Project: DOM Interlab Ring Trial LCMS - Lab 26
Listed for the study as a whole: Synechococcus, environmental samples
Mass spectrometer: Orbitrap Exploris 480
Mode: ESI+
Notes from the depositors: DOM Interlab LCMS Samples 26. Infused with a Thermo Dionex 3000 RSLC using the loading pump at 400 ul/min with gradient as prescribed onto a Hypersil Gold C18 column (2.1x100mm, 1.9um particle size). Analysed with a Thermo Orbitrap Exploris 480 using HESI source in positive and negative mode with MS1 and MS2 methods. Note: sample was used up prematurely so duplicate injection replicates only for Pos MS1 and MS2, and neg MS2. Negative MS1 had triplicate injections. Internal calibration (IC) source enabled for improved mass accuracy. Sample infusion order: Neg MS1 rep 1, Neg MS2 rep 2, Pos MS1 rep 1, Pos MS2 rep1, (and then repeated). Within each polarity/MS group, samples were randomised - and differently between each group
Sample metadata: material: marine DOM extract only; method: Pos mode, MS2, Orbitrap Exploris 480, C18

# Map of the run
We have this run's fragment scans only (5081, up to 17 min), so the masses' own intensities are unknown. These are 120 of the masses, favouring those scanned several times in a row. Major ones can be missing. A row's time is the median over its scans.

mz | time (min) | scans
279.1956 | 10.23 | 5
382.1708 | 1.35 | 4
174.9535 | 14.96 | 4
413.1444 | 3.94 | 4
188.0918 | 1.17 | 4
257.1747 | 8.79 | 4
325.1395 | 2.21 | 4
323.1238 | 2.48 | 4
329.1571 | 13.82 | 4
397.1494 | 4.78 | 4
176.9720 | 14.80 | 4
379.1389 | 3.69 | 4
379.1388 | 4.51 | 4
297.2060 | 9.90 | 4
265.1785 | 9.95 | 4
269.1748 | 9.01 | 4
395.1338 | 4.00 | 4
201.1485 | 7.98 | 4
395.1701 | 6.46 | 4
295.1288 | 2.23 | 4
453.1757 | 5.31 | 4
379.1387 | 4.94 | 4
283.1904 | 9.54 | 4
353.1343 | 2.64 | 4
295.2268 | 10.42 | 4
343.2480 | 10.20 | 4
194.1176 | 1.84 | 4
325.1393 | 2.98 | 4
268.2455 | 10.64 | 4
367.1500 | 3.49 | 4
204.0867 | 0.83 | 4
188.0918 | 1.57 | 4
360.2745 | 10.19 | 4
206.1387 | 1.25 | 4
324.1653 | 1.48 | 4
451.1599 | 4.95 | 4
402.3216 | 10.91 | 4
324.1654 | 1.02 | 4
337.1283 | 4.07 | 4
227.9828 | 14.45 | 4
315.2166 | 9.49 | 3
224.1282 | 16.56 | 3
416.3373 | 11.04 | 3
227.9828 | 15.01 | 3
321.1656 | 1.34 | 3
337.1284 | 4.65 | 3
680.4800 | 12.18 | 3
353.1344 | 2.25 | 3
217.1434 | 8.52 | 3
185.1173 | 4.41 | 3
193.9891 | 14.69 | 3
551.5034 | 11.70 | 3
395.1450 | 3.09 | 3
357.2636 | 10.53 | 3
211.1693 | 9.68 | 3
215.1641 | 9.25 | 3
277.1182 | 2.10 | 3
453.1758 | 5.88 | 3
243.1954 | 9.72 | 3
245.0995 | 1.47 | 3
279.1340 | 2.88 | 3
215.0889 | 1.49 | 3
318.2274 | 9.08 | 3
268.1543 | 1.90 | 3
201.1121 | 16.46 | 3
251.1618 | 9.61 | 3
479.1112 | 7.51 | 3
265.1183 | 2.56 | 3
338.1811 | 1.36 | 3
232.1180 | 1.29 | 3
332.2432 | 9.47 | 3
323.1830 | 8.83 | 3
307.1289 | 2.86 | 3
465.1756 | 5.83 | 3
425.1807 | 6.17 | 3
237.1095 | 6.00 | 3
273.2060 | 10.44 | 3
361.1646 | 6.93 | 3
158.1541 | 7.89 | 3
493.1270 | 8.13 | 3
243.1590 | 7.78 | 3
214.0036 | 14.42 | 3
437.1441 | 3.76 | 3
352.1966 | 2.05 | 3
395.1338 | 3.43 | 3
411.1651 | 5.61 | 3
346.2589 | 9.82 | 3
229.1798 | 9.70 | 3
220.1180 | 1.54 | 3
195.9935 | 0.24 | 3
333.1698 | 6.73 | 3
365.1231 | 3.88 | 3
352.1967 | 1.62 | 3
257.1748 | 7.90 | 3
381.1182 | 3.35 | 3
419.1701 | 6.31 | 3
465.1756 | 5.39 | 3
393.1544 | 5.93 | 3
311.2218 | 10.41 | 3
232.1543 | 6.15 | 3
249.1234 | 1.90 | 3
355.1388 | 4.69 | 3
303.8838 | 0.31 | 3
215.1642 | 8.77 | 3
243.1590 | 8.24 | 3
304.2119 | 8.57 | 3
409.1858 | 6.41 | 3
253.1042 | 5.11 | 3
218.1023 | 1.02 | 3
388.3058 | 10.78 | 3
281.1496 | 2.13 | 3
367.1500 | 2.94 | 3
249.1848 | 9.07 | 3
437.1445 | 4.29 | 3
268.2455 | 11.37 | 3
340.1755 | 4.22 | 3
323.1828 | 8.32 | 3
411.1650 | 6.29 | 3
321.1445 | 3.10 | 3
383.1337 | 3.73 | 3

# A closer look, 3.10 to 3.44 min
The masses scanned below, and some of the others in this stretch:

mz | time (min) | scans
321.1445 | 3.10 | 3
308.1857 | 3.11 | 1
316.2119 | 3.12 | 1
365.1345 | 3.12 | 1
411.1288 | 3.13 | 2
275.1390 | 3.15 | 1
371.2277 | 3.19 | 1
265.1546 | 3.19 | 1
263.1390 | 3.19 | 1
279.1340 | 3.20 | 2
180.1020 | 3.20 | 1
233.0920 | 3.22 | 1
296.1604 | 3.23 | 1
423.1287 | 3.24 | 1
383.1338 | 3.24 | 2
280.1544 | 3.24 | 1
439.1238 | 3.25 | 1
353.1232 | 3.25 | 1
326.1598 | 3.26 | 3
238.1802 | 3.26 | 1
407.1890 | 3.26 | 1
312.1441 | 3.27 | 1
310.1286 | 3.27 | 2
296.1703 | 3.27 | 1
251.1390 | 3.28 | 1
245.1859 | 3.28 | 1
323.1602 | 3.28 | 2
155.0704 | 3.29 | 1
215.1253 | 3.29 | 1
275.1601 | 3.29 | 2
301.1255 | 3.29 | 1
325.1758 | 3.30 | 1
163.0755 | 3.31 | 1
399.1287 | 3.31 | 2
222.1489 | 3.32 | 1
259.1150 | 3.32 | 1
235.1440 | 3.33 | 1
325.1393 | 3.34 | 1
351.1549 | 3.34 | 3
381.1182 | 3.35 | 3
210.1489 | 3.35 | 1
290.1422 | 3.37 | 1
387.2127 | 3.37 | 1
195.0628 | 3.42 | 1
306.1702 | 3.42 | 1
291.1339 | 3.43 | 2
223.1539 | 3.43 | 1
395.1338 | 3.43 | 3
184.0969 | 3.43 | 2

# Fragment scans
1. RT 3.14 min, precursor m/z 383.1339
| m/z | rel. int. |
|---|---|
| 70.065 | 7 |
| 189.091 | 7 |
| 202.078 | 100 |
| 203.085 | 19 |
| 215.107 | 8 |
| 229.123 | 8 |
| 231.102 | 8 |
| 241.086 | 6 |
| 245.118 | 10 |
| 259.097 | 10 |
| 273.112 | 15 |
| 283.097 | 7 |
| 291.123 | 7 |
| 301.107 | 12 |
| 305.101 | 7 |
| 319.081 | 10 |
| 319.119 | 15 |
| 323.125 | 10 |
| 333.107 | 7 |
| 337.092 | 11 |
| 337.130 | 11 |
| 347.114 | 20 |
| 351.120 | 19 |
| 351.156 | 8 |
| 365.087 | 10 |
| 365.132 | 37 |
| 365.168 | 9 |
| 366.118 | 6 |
Tentative composition C18H23O9+. Another ion of the same compound would help confirm this. (p = 0.79).
Fragment ions:
337.092 C16H17O8+ loss of C2H6O
319.081 C16H15O7+
305.101 C16H17O6+ loss of C2H6O3
301.107 C17H17O5+
291.123 C16H19O5+ loss of C2H4O4
283.097 C17H15O4+
273.112 C16H17O4+ loss of C2H6O5
259.097 C15H15O4+ loss of C3H8O5
245.118 C15H17O3+ loss of C3H6O6
241.086 C15H13O3+
231.102 C14H15O3+ loss of C4H8O6
229.123 C15H17O2+ loss of C3H6O7
215.107 C14H15O2+ loss of C4H8O7
189.091 C12H13O2+ loss of C6H10O7

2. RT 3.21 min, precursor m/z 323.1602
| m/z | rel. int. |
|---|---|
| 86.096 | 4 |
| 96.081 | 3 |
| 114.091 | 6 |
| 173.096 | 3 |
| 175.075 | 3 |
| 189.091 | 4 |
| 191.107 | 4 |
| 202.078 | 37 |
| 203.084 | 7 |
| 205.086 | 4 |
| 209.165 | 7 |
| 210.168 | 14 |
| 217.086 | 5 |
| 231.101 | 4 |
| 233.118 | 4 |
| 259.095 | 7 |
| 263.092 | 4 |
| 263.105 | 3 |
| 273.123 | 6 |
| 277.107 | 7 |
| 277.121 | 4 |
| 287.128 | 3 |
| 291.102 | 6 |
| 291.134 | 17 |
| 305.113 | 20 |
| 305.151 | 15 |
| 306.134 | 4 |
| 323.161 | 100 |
Neutral losses: NH3 to 306.134, CH4O to 291.134. Small ions: 114.091 C6H12NO+, 96.081 C6H10N+, 86.096 C5H12N+. Formula: undetermined. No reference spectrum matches.

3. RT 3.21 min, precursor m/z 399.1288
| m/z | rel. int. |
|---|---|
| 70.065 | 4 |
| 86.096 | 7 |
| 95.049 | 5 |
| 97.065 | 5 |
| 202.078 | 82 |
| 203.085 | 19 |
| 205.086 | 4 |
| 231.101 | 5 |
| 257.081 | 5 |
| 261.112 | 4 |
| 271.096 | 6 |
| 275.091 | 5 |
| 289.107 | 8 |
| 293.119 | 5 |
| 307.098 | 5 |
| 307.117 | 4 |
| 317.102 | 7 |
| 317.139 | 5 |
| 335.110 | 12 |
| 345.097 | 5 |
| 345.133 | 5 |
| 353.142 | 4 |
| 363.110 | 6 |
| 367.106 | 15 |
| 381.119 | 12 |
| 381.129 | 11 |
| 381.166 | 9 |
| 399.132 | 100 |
Neutral losses: H2O to 381.119. Small ions: 97.065 C6H9O+, 95.049 C6H7O+, 86.096 C5H12N+, 70.065 C4H8N+. Formula: undetermined. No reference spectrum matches.

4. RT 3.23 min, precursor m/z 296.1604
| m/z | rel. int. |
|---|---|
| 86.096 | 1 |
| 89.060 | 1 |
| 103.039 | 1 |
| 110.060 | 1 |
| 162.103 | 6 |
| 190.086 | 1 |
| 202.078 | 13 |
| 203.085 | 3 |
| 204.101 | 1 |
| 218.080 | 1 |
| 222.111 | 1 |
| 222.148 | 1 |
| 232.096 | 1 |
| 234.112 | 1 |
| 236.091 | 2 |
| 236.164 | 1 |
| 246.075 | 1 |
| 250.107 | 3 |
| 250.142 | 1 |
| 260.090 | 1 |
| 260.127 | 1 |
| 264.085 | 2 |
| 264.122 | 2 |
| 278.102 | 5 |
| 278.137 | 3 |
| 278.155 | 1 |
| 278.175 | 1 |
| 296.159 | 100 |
Tentative composition C14H22N3O4+. Another ion of the same compound would help confirm this.

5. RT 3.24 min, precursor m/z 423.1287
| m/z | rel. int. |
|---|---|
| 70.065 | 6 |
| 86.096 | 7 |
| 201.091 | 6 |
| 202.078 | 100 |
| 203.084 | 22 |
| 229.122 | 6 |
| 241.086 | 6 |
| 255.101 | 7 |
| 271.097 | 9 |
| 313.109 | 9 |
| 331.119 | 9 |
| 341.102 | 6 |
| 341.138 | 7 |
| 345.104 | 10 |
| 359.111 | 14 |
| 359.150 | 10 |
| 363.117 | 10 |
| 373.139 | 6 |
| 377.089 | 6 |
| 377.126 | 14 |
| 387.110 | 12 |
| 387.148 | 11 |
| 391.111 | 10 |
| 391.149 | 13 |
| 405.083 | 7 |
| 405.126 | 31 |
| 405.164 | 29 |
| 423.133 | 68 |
Small ions: 86.096 C5H12N+, 70.065 C4H8N+. Formula: undetermined. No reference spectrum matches.

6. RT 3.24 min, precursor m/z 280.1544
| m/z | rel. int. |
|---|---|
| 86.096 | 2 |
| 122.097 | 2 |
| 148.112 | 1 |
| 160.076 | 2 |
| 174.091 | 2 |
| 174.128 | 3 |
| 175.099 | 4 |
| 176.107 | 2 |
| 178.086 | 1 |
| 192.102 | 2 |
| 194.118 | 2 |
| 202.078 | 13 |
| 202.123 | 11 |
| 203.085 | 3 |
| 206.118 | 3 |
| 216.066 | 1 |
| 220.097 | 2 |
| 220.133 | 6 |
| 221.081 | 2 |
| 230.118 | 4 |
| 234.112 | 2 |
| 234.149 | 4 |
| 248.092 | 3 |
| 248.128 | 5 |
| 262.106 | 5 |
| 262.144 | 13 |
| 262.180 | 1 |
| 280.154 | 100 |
The ion is C15H22NO4+. (p = 1.00).
Fragment ions:
280.154 C15H22NO4+ precursor
262.144 C15H20NO3+ loss of H2O
248.128 C14H18NO3+ loss of CH4O
234.149 C14H20NO2+ loss of CH2O2
234.112 C13H16NO3+ loss of C2H6O
230.118 C14H16NO2+
221.081 C12H13O4+ loss of C3H9N
220.133 C13H18NO2+ loss of C2H4O2
220.097 C12H14NO3+ loss of C3H8O
206.118 C12H16NO2+ loss of C3H6O2
202.123 C13H16NO+ loss of C2H6O3
194.118 C11H16NO2+ loss of C4H6O2
192.102 C11H14NO2+ loss of C4H8O2
178.086 C10H12NO2+ loss of C5H10O2
176.107 C11H14NO+ loss of C4H8O3
175.099 C11H13NO+•
174.128 C12H16N+ loss of C3H6O4
174.091 C11H12NO+ loss of C4H10O3
160.076 C10H10NO+ loss of C5H12O3
148.112 C10H14N+ loss of C5H8O4
122.097 C8H12N+ loss of C7H10O4
86.096 C5H12N+ loss of C10H10O4

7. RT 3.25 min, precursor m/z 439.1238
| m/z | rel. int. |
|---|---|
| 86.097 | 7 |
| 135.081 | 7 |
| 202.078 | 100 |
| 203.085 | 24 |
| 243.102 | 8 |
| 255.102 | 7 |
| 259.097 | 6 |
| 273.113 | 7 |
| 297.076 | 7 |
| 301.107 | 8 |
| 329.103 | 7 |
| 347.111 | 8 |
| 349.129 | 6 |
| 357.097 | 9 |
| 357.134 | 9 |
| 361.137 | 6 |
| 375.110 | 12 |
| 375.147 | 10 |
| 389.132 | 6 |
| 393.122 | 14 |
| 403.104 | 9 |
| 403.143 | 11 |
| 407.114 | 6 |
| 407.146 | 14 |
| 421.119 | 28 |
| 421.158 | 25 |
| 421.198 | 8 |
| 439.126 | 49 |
Tentative composition C20H23O11+. (p = 0.70).
Fragment ions:
439.126 C20H23O11+ precursor
357.097 C19H17O7+
329.103 C18H17O6+ loss of C2H6O5
301.107 C17H17O5+ loss of C3H6O6
297.076 C17H13O5+
273.113 C16H17O4+ loss of C4H6O7
259.097 C15H15O4+ loss of C5H8O7
255.102 C16H15O3+ loss of C4H8O8
243.102 C15H15O3+ loss of C5H8O8
135.081 C9H11O+

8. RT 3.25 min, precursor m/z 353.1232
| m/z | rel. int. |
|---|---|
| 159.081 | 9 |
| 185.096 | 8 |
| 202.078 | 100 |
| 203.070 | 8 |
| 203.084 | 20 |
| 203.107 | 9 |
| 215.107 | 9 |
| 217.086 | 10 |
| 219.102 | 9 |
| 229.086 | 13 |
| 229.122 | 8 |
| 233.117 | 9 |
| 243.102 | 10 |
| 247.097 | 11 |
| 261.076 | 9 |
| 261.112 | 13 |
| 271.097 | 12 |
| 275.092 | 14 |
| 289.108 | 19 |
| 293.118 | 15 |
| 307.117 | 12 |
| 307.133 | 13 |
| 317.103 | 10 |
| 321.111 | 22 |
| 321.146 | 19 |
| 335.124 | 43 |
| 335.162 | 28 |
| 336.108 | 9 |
Likely formula C17H20O8 ([M+H]+, ion C17H21O8+). (p = 0.86).
Fragment ions:
307.117 C16H19O6+ loss of CH2O2
289.108 C16H17O5+ loss of CH2O2 + H2O
275.092 C15H15O5+ loss of C2H6O3
271.097 C16H15O4+
261.112 C15H17O4+ loss of C2H4O4
261.076 C14H13O5+ loss of C3H8O3
247.097 C14H15O4+ loss of C3H6O4
243.102 C15H15O3+ loss of C2H6O5
233.117 C14H17O3+ loss of C3H4O5
229.122 C15H17O2+ loss of C2H4O6
229.086 C14H13O3+ loss of C3H8O5
219.102 C13H15O3+ loss of C4H6O5
217.086 C13H13O3+ loss of C4H8O5
215.107 C14H15O2+ loss of C3H6O6
203.107 C13H15O2+ loss of C4H6O6
185.096 C13H13O+ loss of C4H8O7
159.081 C11H11O+ loss of C6H10O7

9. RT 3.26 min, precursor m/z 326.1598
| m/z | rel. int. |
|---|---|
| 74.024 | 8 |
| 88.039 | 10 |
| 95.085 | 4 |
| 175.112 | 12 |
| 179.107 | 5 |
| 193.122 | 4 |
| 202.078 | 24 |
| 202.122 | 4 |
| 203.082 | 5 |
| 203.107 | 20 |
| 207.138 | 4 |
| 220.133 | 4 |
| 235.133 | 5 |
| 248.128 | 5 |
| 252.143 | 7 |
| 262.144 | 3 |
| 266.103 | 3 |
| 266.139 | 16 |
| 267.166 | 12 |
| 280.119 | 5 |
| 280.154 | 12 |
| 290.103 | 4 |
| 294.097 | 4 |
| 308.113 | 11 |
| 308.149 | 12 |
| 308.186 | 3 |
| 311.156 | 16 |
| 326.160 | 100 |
Likely formula C16H23NO6 ([M+H]+, ion C16H24NO6+). (p = 0.72).
Fragment ions:
326.160 C16H24NO6+ precursor
308.149 C16H22NO5+ loss of H2O
280.154 C15H22NO4+ loss of CH2O2
266.139 C14H20NO4+ loss of C2H4O2
266.103 C13H16NO5+ loss of C3H8O
262.144 C15H20NO3+ loss of CH2O2 + H2O
248.128 C14H18NO3+ loss of C2H6O3
235.133 C14H19O3+ loss of C2H5NO3
220.133 C13H18NO2+ loss of C3H6O4
207.138 C13H19O2+ loss of C3H5NO4
203.107 C13H15O2+ loss of C3H9NO4
202.122 C13H16NO+ loss of C3H8O5
193.122 C12H17O2+ loss of C4H7NO4
179.107 C11H15O2+ loss of C5H9NO4
175.112 C12H15O+ loss of C4H9NO5
95.085 C7H11+
88.039 C3H6NO2+
74.024 C2H4NO2+

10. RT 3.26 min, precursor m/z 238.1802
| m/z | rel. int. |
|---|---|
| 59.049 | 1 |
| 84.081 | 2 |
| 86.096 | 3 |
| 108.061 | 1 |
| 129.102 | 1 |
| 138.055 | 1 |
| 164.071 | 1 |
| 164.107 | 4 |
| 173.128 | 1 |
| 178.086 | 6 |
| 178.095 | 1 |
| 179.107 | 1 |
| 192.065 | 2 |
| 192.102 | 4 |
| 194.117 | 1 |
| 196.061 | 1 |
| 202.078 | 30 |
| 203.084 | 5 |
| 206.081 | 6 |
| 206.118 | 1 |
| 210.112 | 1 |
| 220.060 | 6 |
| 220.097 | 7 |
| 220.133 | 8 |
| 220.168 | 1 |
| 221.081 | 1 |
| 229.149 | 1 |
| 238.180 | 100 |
Small ions: 164.107 C10H14NO+, 86.096 C5H12N+, 84.081 C5H10N+. Formula: undetermined. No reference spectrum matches.

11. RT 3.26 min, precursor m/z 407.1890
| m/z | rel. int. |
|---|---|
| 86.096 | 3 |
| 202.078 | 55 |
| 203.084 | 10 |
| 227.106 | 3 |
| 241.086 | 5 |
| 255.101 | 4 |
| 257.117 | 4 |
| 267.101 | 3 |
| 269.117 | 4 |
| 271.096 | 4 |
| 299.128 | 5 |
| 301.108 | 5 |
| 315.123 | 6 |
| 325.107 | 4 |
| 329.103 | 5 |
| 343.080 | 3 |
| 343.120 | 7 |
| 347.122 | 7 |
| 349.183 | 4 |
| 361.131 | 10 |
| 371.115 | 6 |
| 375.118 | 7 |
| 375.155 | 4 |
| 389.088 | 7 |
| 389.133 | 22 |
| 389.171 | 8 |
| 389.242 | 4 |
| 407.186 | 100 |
Probably not a sample metabolite as such: calcium adduct ion, CaC16H35N2O5S+. (p = 0.56)

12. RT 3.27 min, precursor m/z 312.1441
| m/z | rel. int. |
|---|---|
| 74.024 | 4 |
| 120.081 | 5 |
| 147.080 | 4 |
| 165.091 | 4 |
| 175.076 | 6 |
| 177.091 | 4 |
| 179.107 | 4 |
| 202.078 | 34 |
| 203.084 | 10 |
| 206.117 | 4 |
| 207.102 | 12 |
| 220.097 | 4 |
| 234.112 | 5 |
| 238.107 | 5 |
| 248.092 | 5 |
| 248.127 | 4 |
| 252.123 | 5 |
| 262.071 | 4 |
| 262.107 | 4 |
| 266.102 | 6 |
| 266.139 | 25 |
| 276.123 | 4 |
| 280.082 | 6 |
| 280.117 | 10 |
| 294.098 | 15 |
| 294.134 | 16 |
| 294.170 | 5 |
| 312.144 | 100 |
Likely formula C15H21NO6 ([M+H]+, ion C15H22NO6+). (p = 0.85).
Fragment ions:
312.144 C15H22NO6+ precursor
294.134 C15H20NO5+ loss of H2O
280.117 C14H18NO5+ loss of CH4O
276.123 C15H18NO4+ loss of 2 H2O
266.139 C14H20NO4+ loss of CH2O2
266.102 C13H16NO5+ loss of C2H6O
262.107 C14H16NO4+
252.123 C13H18NO4+ loss of C2H4O2
248.127 C14H18NO3+ loss of CH2O2 + H2O
248.092 C13H14NO4+
238.107 C12H16NO4+ loss of C3H6O2
234.112 C13H16NO3+ loss of C2H6O3
220.097 C12H14NO3+ loss of C3H8O3
207.102 C12H15O3+ loss of C3H7NO3
206.117 C12H16NO2+ loss of C3H6O4
179.107 C11H15O2+ loss of C4H7NO4
177.091 C11H13O2+ loss of C4H9NO4
175.076 C11H11O2+ loss of C4H11NO4
165.091 C10H13O2+ loss of C5H9NO4
147.080 C10H11O+ loss of C5H11NO5
120.081 C8H10N+ loss of C7H12O6
74.024 C2H4NO2+
Ranked candidates for C15H21NO6 [M+H]+:
Domoic acid, CC(=CC=CC(C)C(=O)O)C1CNC(C(=O)O)C1CC(=O)O: 0.21
other: 0.79

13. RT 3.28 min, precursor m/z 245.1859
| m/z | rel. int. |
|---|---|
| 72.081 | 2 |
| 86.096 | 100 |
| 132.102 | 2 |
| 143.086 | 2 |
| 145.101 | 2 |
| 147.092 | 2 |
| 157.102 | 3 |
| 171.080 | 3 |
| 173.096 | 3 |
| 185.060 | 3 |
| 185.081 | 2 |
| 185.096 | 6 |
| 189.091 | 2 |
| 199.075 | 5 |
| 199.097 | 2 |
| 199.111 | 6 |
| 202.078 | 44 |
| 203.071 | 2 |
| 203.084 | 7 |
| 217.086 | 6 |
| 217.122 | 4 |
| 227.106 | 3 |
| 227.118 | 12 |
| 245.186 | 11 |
Tentatively Leucylleucine, CC(C)CC(N)C(=O)NC(CC(C)C)C(=O)O or a related isomer (C12H24N2O3, [M+H]+). (p = 0.52). Likely class: Carboxylic acids and derivatives.
Fragment ions:
245.186 C12H25N2O3+ precursor
86.096 C5H12N+ loss of C7H13NO3
Ranked candidates for C12H24N2O3 [M+H]+:
Leucylleucine, CC(C)CC(N)C(=O)NC(CC(C)C)C(=O)O: 0.08
H-Leu-Ile-OH, CCC(C)C(NC(=O)C(N)CC(C)C)C(=O)O: 0.06
other: 0.86

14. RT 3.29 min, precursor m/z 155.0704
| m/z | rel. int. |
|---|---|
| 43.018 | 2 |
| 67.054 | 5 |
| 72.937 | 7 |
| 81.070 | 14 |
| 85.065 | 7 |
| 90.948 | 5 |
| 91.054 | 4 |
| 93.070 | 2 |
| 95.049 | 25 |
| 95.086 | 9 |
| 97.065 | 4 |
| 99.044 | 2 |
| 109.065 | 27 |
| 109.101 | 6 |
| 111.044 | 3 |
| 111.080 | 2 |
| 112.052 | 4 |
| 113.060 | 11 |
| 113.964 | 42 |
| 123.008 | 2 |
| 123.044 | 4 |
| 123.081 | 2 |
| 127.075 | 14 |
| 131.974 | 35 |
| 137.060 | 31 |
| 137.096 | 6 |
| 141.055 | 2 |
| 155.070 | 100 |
The ion is C8H11O3+. (p = 0.99).
Fragment ions:
155.070 C8H11O3+ precursor
141.055 C7H9O3+ loss of CH2
137.060 C8H9O2+ loss of H2O
127.075 C7H11O2+ loss of CO
123.044 C7H7O2+ loss of CH4O
113.060 C6H9O2+ loss of C2H2O
111.044 C6H7O2+ loss of C2H4O
109.065 C7H9O+ loss of CH2O2
99.044 C5H7O2+ loss of C3H4O
97.065 C6H9O+ loss of C2H2O2
95.049 C6H7O+ loss of C2H4O2
93.070 C7H9+ loss of CH2O3
91.054 C7H7+ loss of CH2O2 + H2O
85.065 C5H9O+ loss of C3H2O2
81.070 C6H9+ loss of C2H2O3
67.054 C5H7+ loss of C3H4O3
43.018 C2H3O+ loss of C6H8O2

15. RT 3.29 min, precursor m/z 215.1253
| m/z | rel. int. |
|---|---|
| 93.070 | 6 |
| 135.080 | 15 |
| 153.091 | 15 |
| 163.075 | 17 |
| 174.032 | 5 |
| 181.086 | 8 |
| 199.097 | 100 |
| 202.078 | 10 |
The ion is C9H20NaO4+. Another ion of the same compound would help confirm this. Much of the strong signal is not assigned to this ion.

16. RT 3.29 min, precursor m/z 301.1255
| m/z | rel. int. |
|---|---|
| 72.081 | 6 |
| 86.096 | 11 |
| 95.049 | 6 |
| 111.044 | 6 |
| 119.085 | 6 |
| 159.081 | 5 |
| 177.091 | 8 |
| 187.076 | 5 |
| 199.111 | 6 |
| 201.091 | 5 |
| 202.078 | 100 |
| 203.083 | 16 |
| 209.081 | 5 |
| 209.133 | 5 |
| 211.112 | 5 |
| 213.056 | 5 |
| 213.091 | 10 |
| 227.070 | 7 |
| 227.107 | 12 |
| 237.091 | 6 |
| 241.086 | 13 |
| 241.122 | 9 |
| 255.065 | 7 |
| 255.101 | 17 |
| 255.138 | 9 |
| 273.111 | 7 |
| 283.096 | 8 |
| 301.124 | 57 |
Small ions: 119.085 C9H11+, 111.044 C6H7O2+, 95.049 C6H7O+, 86.096 C5H12N+, 72.081 C4H10N+. Formula: undetermined. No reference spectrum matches.

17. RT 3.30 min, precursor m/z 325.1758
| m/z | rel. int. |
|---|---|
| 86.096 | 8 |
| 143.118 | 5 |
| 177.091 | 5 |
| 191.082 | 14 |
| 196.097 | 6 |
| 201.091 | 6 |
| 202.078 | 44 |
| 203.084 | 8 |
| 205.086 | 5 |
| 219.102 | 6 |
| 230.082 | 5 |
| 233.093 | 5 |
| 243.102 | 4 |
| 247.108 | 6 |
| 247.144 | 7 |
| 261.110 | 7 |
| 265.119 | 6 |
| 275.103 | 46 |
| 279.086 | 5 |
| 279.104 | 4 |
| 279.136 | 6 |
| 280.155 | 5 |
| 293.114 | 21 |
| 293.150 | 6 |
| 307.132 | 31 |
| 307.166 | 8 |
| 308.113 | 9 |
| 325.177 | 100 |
Probably not a sample metabolite as such: calcium adduct ion, CaC10H29N4O5+. (p = 0.64)

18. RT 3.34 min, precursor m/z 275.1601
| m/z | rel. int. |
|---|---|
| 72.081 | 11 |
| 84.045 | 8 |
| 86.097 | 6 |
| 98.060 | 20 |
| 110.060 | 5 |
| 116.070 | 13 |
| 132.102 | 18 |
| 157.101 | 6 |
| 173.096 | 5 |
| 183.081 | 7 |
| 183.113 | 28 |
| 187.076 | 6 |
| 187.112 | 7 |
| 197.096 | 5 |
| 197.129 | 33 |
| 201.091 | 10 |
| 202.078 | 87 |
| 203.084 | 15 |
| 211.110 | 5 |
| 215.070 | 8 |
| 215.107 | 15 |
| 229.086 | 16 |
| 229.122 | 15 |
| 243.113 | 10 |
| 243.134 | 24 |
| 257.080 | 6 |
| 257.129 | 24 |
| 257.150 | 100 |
Tentative composition C12H23N2O5+. (p = 0.56).
Fragment ions:
257.150 C12H21N2O4+ loss of H2O
243.134 C11H19N2O4+ loss of CH4O
197.129 C10H17N2O2+ loss of C2H6O3
183.113 C9H15N2O2+ loss of C3H8O3
132.102 C6H14NO2+ loss of C6H9NO3
116.070 C5H10NO2+ loss of C7H13NO3
110.060 C6H8NO+ loss of C6H15NO4
98.060 C5H8NO+ loss of C7H15NO4
86.097 C5H12N+ loss of C7H11NO5
84.045 C4H6NO+ loss of C8H17NO4
72.081 C4H10N+

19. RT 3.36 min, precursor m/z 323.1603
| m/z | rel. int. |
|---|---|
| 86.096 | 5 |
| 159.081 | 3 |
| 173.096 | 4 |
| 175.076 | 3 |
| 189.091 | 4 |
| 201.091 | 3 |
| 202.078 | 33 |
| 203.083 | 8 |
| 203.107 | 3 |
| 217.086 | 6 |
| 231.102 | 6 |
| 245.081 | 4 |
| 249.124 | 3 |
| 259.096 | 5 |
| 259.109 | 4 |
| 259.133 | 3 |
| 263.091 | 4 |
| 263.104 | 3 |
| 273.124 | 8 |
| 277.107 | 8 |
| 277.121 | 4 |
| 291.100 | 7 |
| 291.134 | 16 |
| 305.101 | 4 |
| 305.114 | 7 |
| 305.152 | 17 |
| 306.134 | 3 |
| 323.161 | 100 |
Tentative composition C16H23N2O5+. The call may need more than this one scan.

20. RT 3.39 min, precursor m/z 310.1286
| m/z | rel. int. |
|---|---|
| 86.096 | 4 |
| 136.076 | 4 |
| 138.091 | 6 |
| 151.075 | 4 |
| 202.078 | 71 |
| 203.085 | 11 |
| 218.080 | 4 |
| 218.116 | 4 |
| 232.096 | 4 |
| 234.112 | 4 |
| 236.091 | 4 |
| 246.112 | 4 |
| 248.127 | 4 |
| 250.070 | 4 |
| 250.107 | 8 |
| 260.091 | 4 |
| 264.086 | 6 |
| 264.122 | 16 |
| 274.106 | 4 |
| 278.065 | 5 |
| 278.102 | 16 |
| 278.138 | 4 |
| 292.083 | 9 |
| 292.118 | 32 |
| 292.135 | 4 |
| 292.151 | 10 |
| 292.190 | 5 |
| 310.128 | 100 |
Likely formula C15H19NO6 ([M+H]+, ion C15H20NO6+).

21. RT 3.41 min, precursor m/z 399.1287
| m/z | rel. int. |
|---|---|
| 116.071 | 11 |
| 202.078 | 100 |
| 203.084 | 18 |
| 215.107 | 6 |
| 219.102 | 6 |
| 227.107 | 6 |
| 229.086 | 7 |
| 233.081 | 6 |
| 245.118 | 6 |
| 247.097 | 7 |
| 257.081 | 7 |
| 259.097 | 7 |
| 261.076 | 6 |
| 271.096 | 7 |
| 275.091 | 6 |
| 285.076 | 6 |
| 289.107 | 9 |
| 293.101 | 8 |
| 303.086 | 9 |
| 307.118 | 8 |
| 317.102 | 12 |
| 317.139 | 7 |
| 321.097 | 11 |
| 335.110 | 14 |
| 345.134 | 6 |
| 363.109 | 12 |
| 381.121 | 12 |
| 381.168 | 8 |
Likely formula C18H22O10 ([M+H]+, ion C18H23O10+). (p = 0.71).
Fragment ions:
321.097 C16H17O7+ loss of C2H6O3
317.102 C17H17O6+
307.118 C16H19O6+ loss of C2H4O4
303.086 C16H15O6+
289.107 C16H17O5+ loss of C2H6O5
285.076 C16H13O5+
275.091 C15H15O5+ loss of C3H8O5
271.096 C16H15O4+
261.076 C14H13O5+ loss of C4H10O5
259.097 C15H15O4+ loss of C3H8O6
257.081 C15H13O4+
247.097 C14H15O4+ loss of C4H8O6
245.118 C15H17O3+ loss of C3H6O7
233.081 C13H13O4+ loss of C5H10O6
229.086 C14H13O3+ loss of C4H10O7
227.107 C15H15O2+ loss of C3H8O8
219.102 C13H15O3+ loss of C5H8O7
215.107 C14H15O2+ loss of C4H8O8

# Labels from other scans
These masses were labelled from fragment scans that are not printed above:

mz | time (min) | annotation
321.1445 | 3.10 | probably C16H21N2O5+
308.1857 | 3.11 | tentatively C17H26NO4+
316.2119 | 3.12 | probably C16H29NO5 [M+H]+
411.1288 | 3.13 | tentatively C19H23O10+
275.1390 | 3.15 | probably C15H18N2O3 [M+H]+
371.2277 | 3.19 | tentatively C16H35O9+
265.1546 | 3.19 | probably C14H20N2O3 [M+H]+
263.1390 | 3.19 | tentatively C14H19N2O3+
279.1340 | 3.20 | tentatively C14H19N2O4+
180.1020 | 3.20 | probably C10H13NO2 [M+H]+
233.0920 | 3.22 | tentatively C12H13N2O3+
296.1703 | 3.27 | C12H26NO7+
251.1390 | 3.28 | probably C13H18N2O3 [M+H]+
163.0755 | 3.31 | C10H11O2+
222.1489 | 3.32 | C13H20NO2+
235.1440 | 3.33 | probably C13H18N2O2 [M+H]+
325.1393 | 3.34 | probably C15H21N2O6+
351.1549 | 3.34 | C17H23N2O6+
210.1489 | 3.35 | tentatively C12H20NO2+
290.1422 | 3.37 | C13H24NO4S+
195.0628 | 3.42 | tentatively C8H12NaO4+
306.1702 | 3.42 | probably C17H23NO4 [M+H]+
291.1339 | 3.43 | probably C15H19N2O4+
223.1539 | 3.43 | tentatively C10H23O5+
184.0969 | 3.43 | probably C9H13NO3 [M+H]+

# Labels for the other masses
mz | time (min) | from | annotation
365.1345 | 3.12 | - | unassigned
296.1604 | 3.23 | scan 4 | tentatively C14H22N3O4+
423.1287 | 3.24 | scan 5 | unassigned
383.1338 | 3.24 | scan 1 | tentatively C18H23O9+
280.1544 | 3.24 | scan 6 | C15H22NO4+
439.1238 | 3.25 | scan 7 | tentatively C20H23O11+
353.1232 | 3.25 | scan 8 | probably C17H20O8 [M+H]+
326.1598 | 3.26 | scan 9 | probably C16H23NO6 [M+H]+
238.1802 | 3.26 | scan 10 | unassigned
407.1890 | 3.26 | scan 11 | probably a calcium adduct ion
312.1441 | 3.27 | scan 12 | probably C15H21NO6 [M+H]+
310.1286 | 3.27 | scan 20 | probably C15H19NO6 [M+H]+
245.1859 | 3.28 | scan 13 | tentatively Leucylleucine or an isomer, C12H24N2O3 [M+H]+
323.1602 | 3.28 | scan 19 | tentatively C16H23N2O5+
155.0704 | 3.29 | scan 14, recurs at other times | C8H11O3+ (perhaps background, or a peak's tail)
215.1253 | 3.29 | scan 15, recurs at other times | probably C9H20NaO4+ (the spectrum may be mixed) (perhaps background, or a peak's tail)
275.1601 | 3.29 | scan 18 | tentatively C12H23N2O5+
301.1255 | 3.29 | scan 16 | unassigned
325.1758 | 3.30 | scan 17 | probably a calcium adduct ion
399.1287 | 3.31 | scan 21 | probably C18H22O10 [M+H]+
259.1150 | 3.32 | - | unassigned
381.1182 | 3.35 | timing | probably [M+H-H2O]+ of the molecule that gives 399.1287 (C18H22O10)
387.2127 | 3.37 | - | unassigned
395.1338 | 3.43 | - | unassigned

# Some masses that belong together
- At 3.31 min, 2 masses probably come from one molecule, C18H22O10: 399.1287 [M+H]+ and 381.1182 [M+H-H2O]+.